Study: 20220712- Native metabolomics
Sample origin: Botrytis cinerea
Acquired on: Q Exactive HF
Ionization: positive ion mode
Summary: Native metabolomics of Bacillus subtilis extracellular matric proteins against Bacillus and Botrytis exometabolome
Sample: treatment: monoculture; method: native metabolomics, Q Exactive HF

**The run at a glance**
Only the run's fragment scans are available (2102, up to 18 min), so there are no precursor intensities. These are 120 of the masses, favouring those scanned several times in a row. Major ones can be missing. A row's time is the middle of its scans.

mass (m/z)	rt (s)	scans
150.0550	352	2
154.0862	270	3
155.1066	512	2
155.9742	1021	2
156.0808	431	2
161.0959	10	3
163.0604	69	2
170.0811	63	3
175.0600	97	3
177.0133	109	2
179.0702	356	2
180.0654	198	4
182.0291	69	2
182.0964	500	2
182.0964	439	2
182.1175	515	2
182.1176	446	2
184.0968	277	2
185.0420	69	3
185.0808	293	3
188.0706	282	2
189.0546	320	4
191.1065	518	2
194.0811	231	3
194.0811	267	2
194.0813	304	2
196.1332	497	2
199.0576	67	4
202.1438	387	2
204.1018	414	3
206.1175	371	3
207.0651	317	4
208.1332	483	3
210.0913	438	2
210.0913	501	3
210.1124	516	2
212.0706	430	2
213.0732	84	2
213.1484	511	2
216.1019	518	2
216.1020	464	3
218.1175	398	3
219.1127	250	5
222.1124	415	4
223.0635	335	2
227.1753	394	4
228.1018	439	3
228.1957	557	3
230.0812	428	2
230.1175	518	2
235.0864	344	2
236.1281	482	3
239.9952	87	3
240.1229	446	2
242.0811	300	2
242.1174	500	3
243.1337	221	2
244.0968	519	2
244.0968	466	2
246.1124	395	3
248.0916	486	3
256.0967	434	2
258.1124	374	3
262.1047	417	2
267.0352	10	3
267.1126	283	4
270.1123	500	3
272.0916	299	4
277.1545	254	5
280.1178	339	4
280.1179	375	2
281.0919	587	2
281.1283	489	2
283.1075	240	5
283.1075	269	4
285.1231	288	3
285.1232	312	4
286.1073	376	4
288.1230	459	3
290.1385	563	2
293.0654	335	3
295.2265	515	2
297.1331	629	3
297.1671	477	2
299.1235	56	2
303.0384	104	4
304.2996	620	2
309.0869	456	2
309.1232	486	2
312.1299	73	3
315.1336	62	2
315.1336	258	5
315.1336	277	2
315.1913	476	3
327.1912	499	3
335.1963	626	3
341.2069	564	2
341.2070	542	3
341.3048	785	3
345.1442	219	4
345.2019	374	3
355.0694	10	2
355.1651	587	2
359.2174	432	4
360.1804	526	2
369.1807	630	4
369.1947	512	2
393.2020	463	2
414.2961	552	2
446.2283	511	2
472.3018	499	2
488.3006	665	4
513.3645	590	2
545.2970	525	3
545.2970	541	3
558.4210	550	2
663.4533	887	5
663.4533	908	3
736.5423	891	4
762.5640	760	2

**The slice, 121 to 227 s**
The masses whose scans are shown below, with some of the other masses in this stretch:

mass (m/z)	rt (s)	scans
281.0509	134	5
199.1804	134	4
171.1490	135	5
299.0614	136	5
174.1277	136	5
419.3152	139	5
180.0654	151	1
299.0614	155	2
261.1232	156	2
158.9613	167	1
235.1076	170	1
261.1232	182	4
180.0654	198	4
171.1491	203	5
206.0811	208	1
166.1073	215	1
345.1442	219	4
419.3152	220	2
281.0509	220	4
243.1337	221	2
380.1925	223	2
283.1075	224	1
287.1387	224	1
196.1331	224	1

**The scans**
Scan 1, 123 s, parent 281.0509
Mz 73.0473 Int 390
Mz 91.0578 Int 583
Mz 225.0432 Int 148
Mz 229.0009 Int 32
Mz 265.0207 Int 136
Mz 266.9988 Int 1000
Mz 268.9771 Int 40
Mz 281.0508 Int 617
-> Likely siloxane background ion. Confidence 0.95.

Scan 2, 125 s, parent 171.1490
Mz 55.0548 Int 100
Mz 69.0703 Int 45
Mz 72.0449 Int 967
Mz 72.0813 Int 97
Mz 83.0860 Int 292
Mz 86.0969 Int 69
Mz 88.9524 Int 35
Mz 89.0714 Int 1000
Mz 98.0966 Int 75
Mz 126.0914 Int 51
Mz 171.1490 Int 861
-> Likely formula C9H18N2O ([M+H]+, ion C9H19N2O+). Confidence 0.94.
Fragment ions: 171.1490 C9H19N2O+ precursor; 126.0914 C7H12NO+ (loss of C2H7N); 98.0966 C6H12N+ (loss of C3H7NO); 89.0714 C3H9N2O+ (loss of C6H10); 86.0969 C5H12N+ (loss of C4H7NO); 83.0860 C6H11+ (loss of C3H8N2O); 72.0813 C4H10N+ (loss of C5H9NO); 72.0449 C3H6NO+ (loss of C6H13N); 69.0703 C5H9+; 55.0548 C4H7+
Ranked candidates for C9H18N2O [M+H]+: 3-Cyclohexyl-1,1-dimethylurea, CN(C)C(=O)NC1CCCCC1, p=38%; something else, p=62%

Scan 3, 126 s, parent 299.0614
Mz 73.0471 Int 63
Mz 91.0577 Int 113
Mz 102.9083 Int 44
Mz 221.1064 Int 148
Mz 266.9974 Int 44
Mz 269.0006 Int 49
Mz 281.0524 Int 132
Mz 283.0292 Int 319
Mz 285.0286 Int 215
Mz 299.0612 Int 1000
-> Likely metal adduct ion. Confidence 0.52.

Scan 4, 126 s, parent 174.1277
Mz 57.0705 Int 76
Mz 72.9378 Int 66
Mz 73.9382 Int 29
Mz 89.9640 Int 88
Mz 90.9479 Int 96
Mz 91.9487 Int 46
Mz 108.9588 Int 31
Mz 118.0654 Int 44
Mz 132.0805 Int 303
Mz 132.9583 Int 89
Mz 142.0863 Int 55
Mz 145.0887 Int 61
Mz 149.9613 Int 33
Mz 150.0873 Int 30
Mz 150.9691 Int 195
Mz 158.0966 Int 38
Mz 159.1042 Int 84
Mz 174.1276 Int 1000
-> [M+H]+ of C12H15N; best candidate, uncertain: 2,2,4-Trimethyl-1,2-dihydroquinoline, CC1=CC(C)(C)Nc2ccccc21.

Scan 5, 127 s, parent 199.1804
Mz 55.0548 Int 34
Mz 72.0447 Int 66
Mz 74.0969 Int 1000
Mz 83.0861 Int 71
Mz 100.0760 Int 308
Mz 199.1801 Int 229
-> Likely formula C11H22N2O ([M+H]+, ion C11H23N2O+). Confidence 0.96.
Fragment ions: 199.1801 C11H23N2O+ precursor; 100.0760 C5H10NO+ (loss of C6H13N); 83.0861 C6H11+; 74.0969 C4H12N+; 72.0447 C3H6NO+
Ranked candidates for C11H22N2O [M+H]+: 3-cyclohexyl-1,1-diethylurea, CCN(CC)C(=O)NC1CCCCC1, p=20%; something else, p=80%

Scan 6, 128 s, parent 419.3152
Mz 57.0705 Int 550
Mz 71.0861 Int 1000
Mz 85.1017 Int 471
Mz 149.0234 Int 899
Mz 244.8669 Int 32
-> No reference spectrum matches. No confident formula. Small ions: 85.1017 C6H13+, 71.0861 C5H11+.

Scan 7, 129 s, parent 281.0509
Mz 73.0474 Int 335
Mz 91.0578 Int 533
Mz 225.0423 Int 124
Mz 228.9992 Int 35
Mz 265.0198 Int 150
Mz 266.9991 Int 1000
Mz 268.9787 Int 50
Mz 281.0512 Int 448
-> Likely siloxane background ion. Confidence 0.95.

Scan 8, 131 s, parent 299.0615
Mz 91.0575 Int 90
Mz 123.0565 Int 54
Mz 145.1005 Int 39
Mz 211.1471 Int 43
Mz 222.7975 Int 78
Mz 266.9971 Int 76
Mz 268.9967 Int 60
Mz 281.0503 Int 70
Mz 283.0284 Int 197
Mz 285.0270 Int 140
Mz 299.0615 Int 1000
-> Likely metal adduct ion. Confidence 0.52.

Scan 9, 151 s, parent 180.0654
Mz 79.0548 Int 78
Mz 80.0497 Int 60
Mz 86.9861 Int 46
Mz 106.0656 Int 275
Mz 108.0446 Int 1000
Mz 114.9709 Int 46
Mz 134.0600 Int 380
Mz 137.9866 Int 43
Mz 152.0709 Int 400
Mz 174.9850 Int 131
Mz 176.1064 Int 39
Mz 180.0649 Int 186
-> The ion is C9H10NO3+. Confidence 1.00.
Fragment ions: 180.0649 C9H10NO3+ precursor; 152.0709 C8H10NO2+ (loss of CO); 134.0600 C8H8NO+ (loss of CH2O2); 108.0446 C6H6NO+ (loss of C3H4O2); 106.0656 C7H8N+ (loss of C2H2O3); 80.0497 C5H6N+; 79.0548 C6H7+
Ranked candidates: 2-[2-formyl-5-(hydroxymethyl)pyrrol-1-yl]propanoic acid, CC(C(=O)O)n1c(C=O)ccc1CO as [M+H-H2O]+ (in silico), p=17%; CC1C(=O)OCc2ccc(C=O)n21 as [M+H]+, p=4%; something else, p=79%

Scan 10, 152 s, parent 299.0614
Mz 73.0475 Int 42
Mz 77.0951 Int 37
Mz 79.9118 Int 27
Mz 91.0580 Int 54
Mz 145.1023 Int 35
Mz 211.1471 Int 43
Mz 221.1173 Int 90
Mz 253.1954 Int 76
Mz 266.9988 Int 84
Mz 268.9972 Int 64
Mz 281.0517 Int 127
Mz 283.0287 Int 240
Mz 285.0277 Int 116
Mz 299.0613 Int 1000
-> Likely metal adduct ion. Confidence 0.52.

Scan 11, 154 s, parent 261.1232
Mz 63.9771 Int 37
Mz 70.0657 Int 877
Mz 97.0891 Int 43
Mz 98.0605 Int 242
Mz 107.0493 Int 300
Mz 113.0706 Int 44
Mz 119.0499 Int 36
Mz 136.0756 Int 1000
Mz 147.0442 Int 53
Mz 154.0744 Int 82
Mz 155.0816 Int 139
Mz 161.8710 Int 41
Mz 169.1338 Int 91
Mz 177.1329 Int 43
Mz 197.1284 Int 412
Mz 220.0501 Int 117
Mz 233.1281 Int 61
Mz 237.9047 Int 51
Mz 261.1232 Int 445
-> cyclo(tyrosyl-prolyl), C14H16N2O3, [M+H]+, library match (level 2). SMILES O=C1C(Cc2ccc(O)cc2)N=C(O)C2CCCN12 Isomers are not excluded.
Fragment ions: 261.1232 C14H17N2O3+ precursor; 233.1281 C13H17N2O2+ (loss of CO); 155.0816 C7H11N2O2+; 147.0442 C9H7O2+; 136.0756 C8H10NO+ tyrosine immonium; 119.0499 C8H7O+; 113.0706 C5H9N2O+; 107.0493 C7H7O+ hydroxybenzyl; 98.0605 C5H8NO+; 70.0657 C4H8N+ pyrrolinium (proline/pyrrolidine immonium)

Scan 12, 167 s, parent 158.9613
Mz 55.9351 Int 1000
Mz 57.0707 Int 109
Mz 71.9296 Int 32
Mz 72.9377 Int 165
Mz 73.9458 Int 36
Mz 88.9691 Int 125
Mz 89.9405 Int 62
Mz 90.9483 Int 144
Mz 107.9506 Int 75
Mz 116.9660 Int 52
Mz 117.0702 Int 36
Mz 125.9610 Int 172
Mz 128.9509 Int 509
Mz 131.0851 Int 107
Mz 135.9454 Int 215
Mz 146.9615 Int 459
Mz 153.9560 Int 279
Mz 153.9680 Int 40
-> Likely salt cluster ion. Confidence 0.80.

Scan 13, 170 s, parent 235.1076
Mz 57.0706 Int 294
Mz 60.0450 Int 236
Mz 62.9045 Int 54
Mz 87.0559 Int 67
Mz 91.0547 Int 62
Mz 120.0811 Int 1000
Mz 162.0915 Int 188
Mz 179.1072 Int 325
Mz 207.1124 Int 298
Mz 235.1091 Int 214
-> Likely formula C12H14N2O3 ([M+H]+, ion C12H15N2O3+). Confidence 0.72.
Fragment ions: 235.1091 C12H15N2O3+ precursor; 207.1124 C11H15N2O2+ (loss of CO); 179.1072 C11H15O2+ (loss of CN2O); 162.0915 C10H12NO+ (loss of C2H3NO2); 120.0811 C8H10N+; 91.0547 C7H7+; 87.0559 C3H7N2O+; 60.0450 C2H6NO+; 57.0706 C4H9+
Ranked candidates: CYCLO(-PHE-SER), O=C1NC(Cc2ccccc2)C(=O)NC1CO as [M+H]+, p=39%; cyclo(L-Tyr-Ala), CC1NC(=O)C(Cc2ccc(O)cc2)NC1=O as [M+H]+, p=4%; Ser-phe, NC(CO)C(=O)NC(Cc1ccccc1)C(=O)O as [M+H-H2O]+, p=4%; something else, p=53%

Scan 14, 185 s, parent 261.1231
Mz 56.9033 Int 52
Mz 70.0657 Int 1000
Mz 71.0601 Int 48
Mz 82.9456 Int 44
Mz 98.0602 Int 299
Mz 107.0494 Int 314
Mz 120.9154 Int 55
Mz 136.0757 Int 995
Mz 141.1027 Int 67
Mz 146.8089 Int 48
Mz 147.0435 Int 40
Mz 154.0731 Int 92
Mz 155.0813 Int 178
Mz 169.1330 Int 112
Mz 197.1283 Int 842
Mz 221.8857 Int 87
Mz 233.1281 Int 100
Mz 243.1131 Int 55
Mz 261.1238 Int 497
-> Tentative: cyclo(tyrosyl-prolyl) (C14H16N2O3, [M+H]+), O=C1C(Cc2ccc(O)cc2)N=C(O)C2CCCN12, or a close isomer.
Fragment ions: 261.1238 C14H17N2O3+ precursor; 233.1281 C13H17N2O2+ (loss of CO); 155.0813 C7H11N2O2+; 147.0435 C9H7O2+; 136.0757 C8H10NO+; 107.0494 C7H7O+; 98.0602 C5H8NO+; 70.0657 C4H8N+

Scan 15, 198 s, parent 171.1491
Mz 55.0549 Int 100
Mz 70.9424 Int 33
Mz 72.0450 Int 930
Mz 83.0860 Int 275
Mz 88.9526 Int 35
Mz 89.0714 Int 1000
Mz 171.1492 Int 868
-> Likely formula C9H18N2O ([M+H]+, ion C9H19N2O+). Confidence 0.90.
Fragment ions: 171.1492 C9H19N2O+ precursor; 89.0714 C3H9N2O+ (loss of C6H10); 83.0860 C6H11+ (loss of C3H8N2O); 72.0450 C3H6NO+ (loss of C6H13N); 55.0549 C4H7+
Ranked candidates for C9H18N2O [M+H]+: 3-Cyclohexyl-1,1-dimethylurea, CN(C)C(=O)NC1CCCCC1, p=28%; something else, p=72%

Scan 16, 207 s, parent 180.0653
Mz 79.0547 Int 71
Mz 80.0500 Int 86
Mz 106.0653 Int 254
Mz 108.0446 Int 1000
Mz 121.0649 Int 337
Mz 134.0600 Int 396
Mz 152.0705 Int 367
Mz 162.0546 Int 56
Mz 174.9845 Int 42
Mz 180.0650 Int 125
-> The ion is C9H10NO3+. Confidence 1.00.
Fragment ions: 180.0650 C9H10NO3+ precursor; 162.0546 C9H8NO2+ (loss of H2O); 152.0705 C8H10NO2+ (loss of CO); 134.0600 C8H8NO+ (loss of CH2O2); 121.0649 C8H9O+ (loss of CHNO2); 108.0446 C6H6NO+ (loss of C3H4O2); 106.0653 C7H8N+ (loss of C2H2O3); 80.0500 C5H6N+; 79.0547 C6H7+
Ranked candidates: 2-[2-formyl-5-(hydroxymethyl)pyrrol-1-yl]propanoic acid, CC(C(=O)O)n1c(C=O)ccc1CO as [M+H-H2O]+ (in silico), p=17%; CC1C(=O)OCc2ccc(C=O)n21 as [M+H]+, p=4%; something else, p=79%

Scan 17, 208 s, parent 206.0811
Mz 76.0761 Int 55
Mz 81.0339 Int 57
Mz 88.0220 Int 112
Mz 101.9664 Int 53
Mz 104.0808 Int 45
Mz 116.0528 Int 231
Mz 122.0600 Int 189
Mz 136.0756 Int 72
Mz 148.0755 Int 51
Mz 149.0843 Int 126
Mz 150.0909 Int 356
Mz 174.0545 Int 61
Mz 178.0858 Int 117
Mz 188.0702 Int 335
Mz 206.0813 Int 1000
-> The ion is C11H12NO3+. Confidence 0.99.
Fragment ions: 206.0813 C11H12NO3+ precursor; 188.0702 C11H10NO2+ (loss of H2O); 178.0858 C10H12NO2+ (loss of CO); 174.0545 C10H8NO2+ (loss of CH4O); 150.0909 C9H12NO+ (loss of C2O2); 149.0843 C9H11NO+•; 148.0755 C9H10NO+ (loss of C2H2O2); 136.0756 C8H10NO+ (loss of C3H2O2); 122.0600 C7H8NO+ (loss of C4H4O2); 81.0339 C5H5O+
Ranked candidates for C11H11NO3 [M+H]+: C#CCCC(=O)Nc1c(O)cccc1O (in silico), p=16%; something else, p=84%

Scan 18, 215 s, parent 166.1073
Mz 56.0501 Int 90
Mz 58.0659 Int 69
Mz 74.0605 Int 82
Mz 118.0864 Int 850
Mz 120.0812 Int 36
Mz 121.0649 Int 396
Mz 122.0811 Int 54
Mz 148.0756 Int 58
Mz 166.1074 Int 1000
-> [M+H]+ of C6H15NO4; best candidate, uncertain: 2-hydroxy-N,N-bis(2-hydroxyethyl)ethanamine oxide, [O-][N+](CCO)(CCO)CCO. Confidence 0.60.
Fragment ions: 166.1074 C6H16NO4+ precursor; 122.0811 C4H12NO3+ (loss of C2H4O); 118.0864 C5H12NO2+ (loss of CH4O2); 74.0605 C3H8NO+ (loss of C3H8O3); 58.0659 C3H8N+; 56.0501 C3H6N+
Ranked candidates for C6H15NO4 [M+H]+: 2-hydroxy-N,N-bis(2-hydroxyethyl)ethanamine oxide, [O-][N+](CCO)(CCO)CCO, p=60%; something else, p=40%

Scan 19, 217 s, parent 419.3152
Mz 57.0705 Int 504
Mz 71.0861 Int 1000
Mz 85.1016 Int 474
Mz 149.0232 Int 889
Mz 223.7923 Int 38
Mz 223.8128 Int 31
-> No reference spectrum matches. No confident formula. Small ions: 149.0232 C8H5O3+, 85.1016 C6H13+, 71.0861 C5H11+. Often a marker: 149.0232 (phthalate); isomers are possible.

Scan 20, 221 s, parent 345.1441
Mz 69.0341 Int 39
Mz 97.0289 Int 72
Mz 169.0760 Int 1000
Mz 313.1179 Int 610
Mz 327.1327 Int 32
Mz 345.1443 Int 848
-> Likely formula C18H20N2O5 ([M+H]+, ion C18H21N2O5+). Confidence 0.88.
Fragment ions: 345.1443 C18H21N2O5+ precursor; 313.1179 C17H17N2O4+ (loss of CH4O); 169.0760 C11H9N2+; 97.0289 C5H5O2+

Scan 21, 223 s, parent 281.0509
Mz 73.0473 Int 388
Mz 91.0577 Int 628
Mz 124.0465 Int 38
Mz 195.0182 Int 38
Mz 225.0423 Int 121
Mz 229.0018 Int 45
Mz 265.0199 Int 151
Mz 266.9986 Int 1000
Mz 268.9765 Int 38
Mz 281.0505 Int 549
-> Likely siloxane background ion. Confidence 0.95.

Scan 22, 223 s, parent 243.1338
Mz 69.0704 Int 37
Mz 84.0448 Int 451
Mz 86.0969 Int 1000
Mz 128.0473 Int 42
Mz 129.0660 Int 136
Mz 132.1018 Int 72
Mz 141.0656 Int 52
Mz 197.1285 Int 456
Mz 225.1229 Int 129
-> Likely formula C11H18N2O4 ([M+H]+, ion C11H19N2O4+). Confidence 0.84. Class: Carboxylic acids and derivatives.
Fragment ions: 225.1229 C11H17N2O3+ (loss of H2O); 197.1285 C10H17N2O2+ (loss of CH2O2); 141.0656 C6H9N2O2+; 132.1018 C6H14NO2+; 129.0660 C5H9N2O2+; 86.0969 C5H12N+; 84.0448 C4H6NO+
Ranked candidates for C11H18N2O4 [M+H]+: 3-(5-butan-2-yl-3,6-dioxopiperazin-2-yl)propanoic acid, CCC(C)C1NC(=O)C(CCC(=O)O)NC1=O, p=7%; PyroglutamylIsoleucine, CCC(C)C(NC(=O)C1CCC(=O)N1)C(=O)O, p=6%; Pyroglutamylleucine, CC(C)CC(NC(=O)C1CCC(=O)N1)C(=O)O, p=5%; something else, p=82%

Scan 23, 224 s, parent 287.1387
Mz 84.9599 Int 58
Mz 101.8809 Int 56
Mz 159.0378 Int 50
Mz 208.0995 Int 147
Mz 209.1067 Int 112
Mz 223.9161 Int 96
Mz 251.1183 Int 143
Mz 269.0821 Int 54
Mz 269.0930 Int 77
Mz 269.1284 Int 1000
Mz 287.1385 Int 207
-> Likely formula C16H18N2O3 ([M+H]+, ion C16H19N2O3+). Confidence 0.97.
Fragment ions: 287.1385 C16H19N2O3+ precursor; 269.1284 C16H17N2O2+ (loss of H2O); 251.1183 C16H15N2O+ (loss of 2 H2O); 209.1067 C14H13N2+ (loss of C2H6O3); 208.0995 C14H12N2+•
Ranked candidates for C16H18N2O3 [M+H]+: OCC(O)C(O)CCc1nccc2c1[nH]c1ccccc12 (in silico), p=11%; something else, p=89%

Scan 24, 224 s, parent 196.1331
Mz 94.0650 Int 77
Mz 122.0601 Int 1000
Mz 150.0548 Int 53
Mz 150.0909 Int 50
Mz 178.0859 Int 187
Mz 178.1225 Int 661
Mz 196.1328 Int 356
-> The ion is C11H18NO2+. Confidence 1.00.
Fragment ions: 196.1328 C11H18NO2+ precursor; 178.1225 C11H16NO+ (loss of H2O); 150.0909 C9H12NO+ (loss of C2H6O); 122.0601 C7H8NO+ (loss of C4H10O); 94.0650 C6H8N+

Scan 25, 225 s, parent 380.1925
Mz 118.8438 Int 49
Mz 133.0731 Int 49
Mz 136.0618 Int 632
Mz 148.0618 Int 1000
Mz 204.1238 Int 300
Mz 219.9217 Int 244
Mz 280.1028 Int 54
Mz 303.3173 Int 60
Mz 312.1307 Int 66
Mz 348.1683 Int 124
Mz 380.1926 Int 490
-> Likely formula C17H25N5O5 ([M+H]+, ion C17H26N5O5+). Confidence 0.72.
Fragment ions: 380.1926 C17H26N5O5+ precursor; 312.1307 C12H18N5O5+ (loss of C5H8); 148.0618 C6H6N5+; 136.0618 C5H6N5+

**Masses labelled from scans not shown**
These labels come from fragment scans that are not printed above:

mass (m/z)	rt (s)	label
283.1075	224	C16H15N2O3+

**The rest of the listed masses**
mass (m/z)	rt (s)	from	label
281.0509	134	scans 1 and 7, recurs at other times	probably a siloxane background ion (perhaps background, or a peak's tail)
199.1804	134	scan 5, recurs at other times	probably C11H22N2O [M+H]+ (perhaps background, or a peak's tail)
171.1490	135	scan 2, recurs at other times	probably C9H18N2O [M+H]+ (perhaps background, or a peak's tail)
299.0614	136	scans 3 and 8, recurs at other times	probably a metal adduct ion (perhaps background, or a peak's tail)
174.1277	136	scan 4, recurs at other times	tentatively 2,2,4-Trimethyl-1,2-dihydroquinoline, C12H15N [M+H]+, usually a lab contaminant (perhaps background, or a peak's tail)
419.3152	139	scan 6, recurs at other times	unknown (perhaps background, or a peak's tail)
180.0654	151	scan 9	C9H10NO3+
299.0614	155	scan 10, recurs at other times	probably a metal adduct ion (perhaps background, or a peak's tail)
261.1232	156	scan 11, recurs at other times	putatively cyclo(tyrosyl-prolyl), C14H16N2O3 [M+H]+ (perhaps background, or a peak's tail)
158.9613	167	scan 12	probably a salt cluster ion
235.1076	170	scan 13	probably C12H14N2O3 [M+H]+
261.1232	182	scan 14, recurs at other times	tentatively cyclo(tyrosyl-prolyl) or an isomer, C14H16N2O3 [M+H]+ (perhaps background, or a peak's tail)
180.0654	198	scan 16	C9H10NO3+
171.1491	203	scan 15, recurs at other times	probably C9H18N2O [M+H]+ (perhaps background, or a peak's tail)
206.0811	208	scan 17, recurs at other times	C11H12NO3+ (perhaps background, or a peak's tail)
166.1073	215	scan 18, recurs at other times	tentatively 2-hydroxy-N,N-bis(2-hydroxyethyl)ethanamine oxide, C6H15NO4 [M+H]+, usually a lab contaminant (perhaps background, or a peak's tail)
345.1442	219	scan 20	probably C18H20N2O5 [M+H]+
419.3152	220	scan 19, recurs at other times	unknown (perhaps background, or a peak's tail)
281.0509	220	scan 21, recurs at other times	probably a siloxane background ion (perhaps background, or a peak's tail)
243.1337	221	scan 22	probably C11H18N2O4 [M+H]+
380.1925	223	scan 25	probably C17H25N5O5 [M+H]+
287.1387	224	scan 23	probably C16H18N2O3 [M+H]+
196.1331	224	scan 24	C11H18NO2+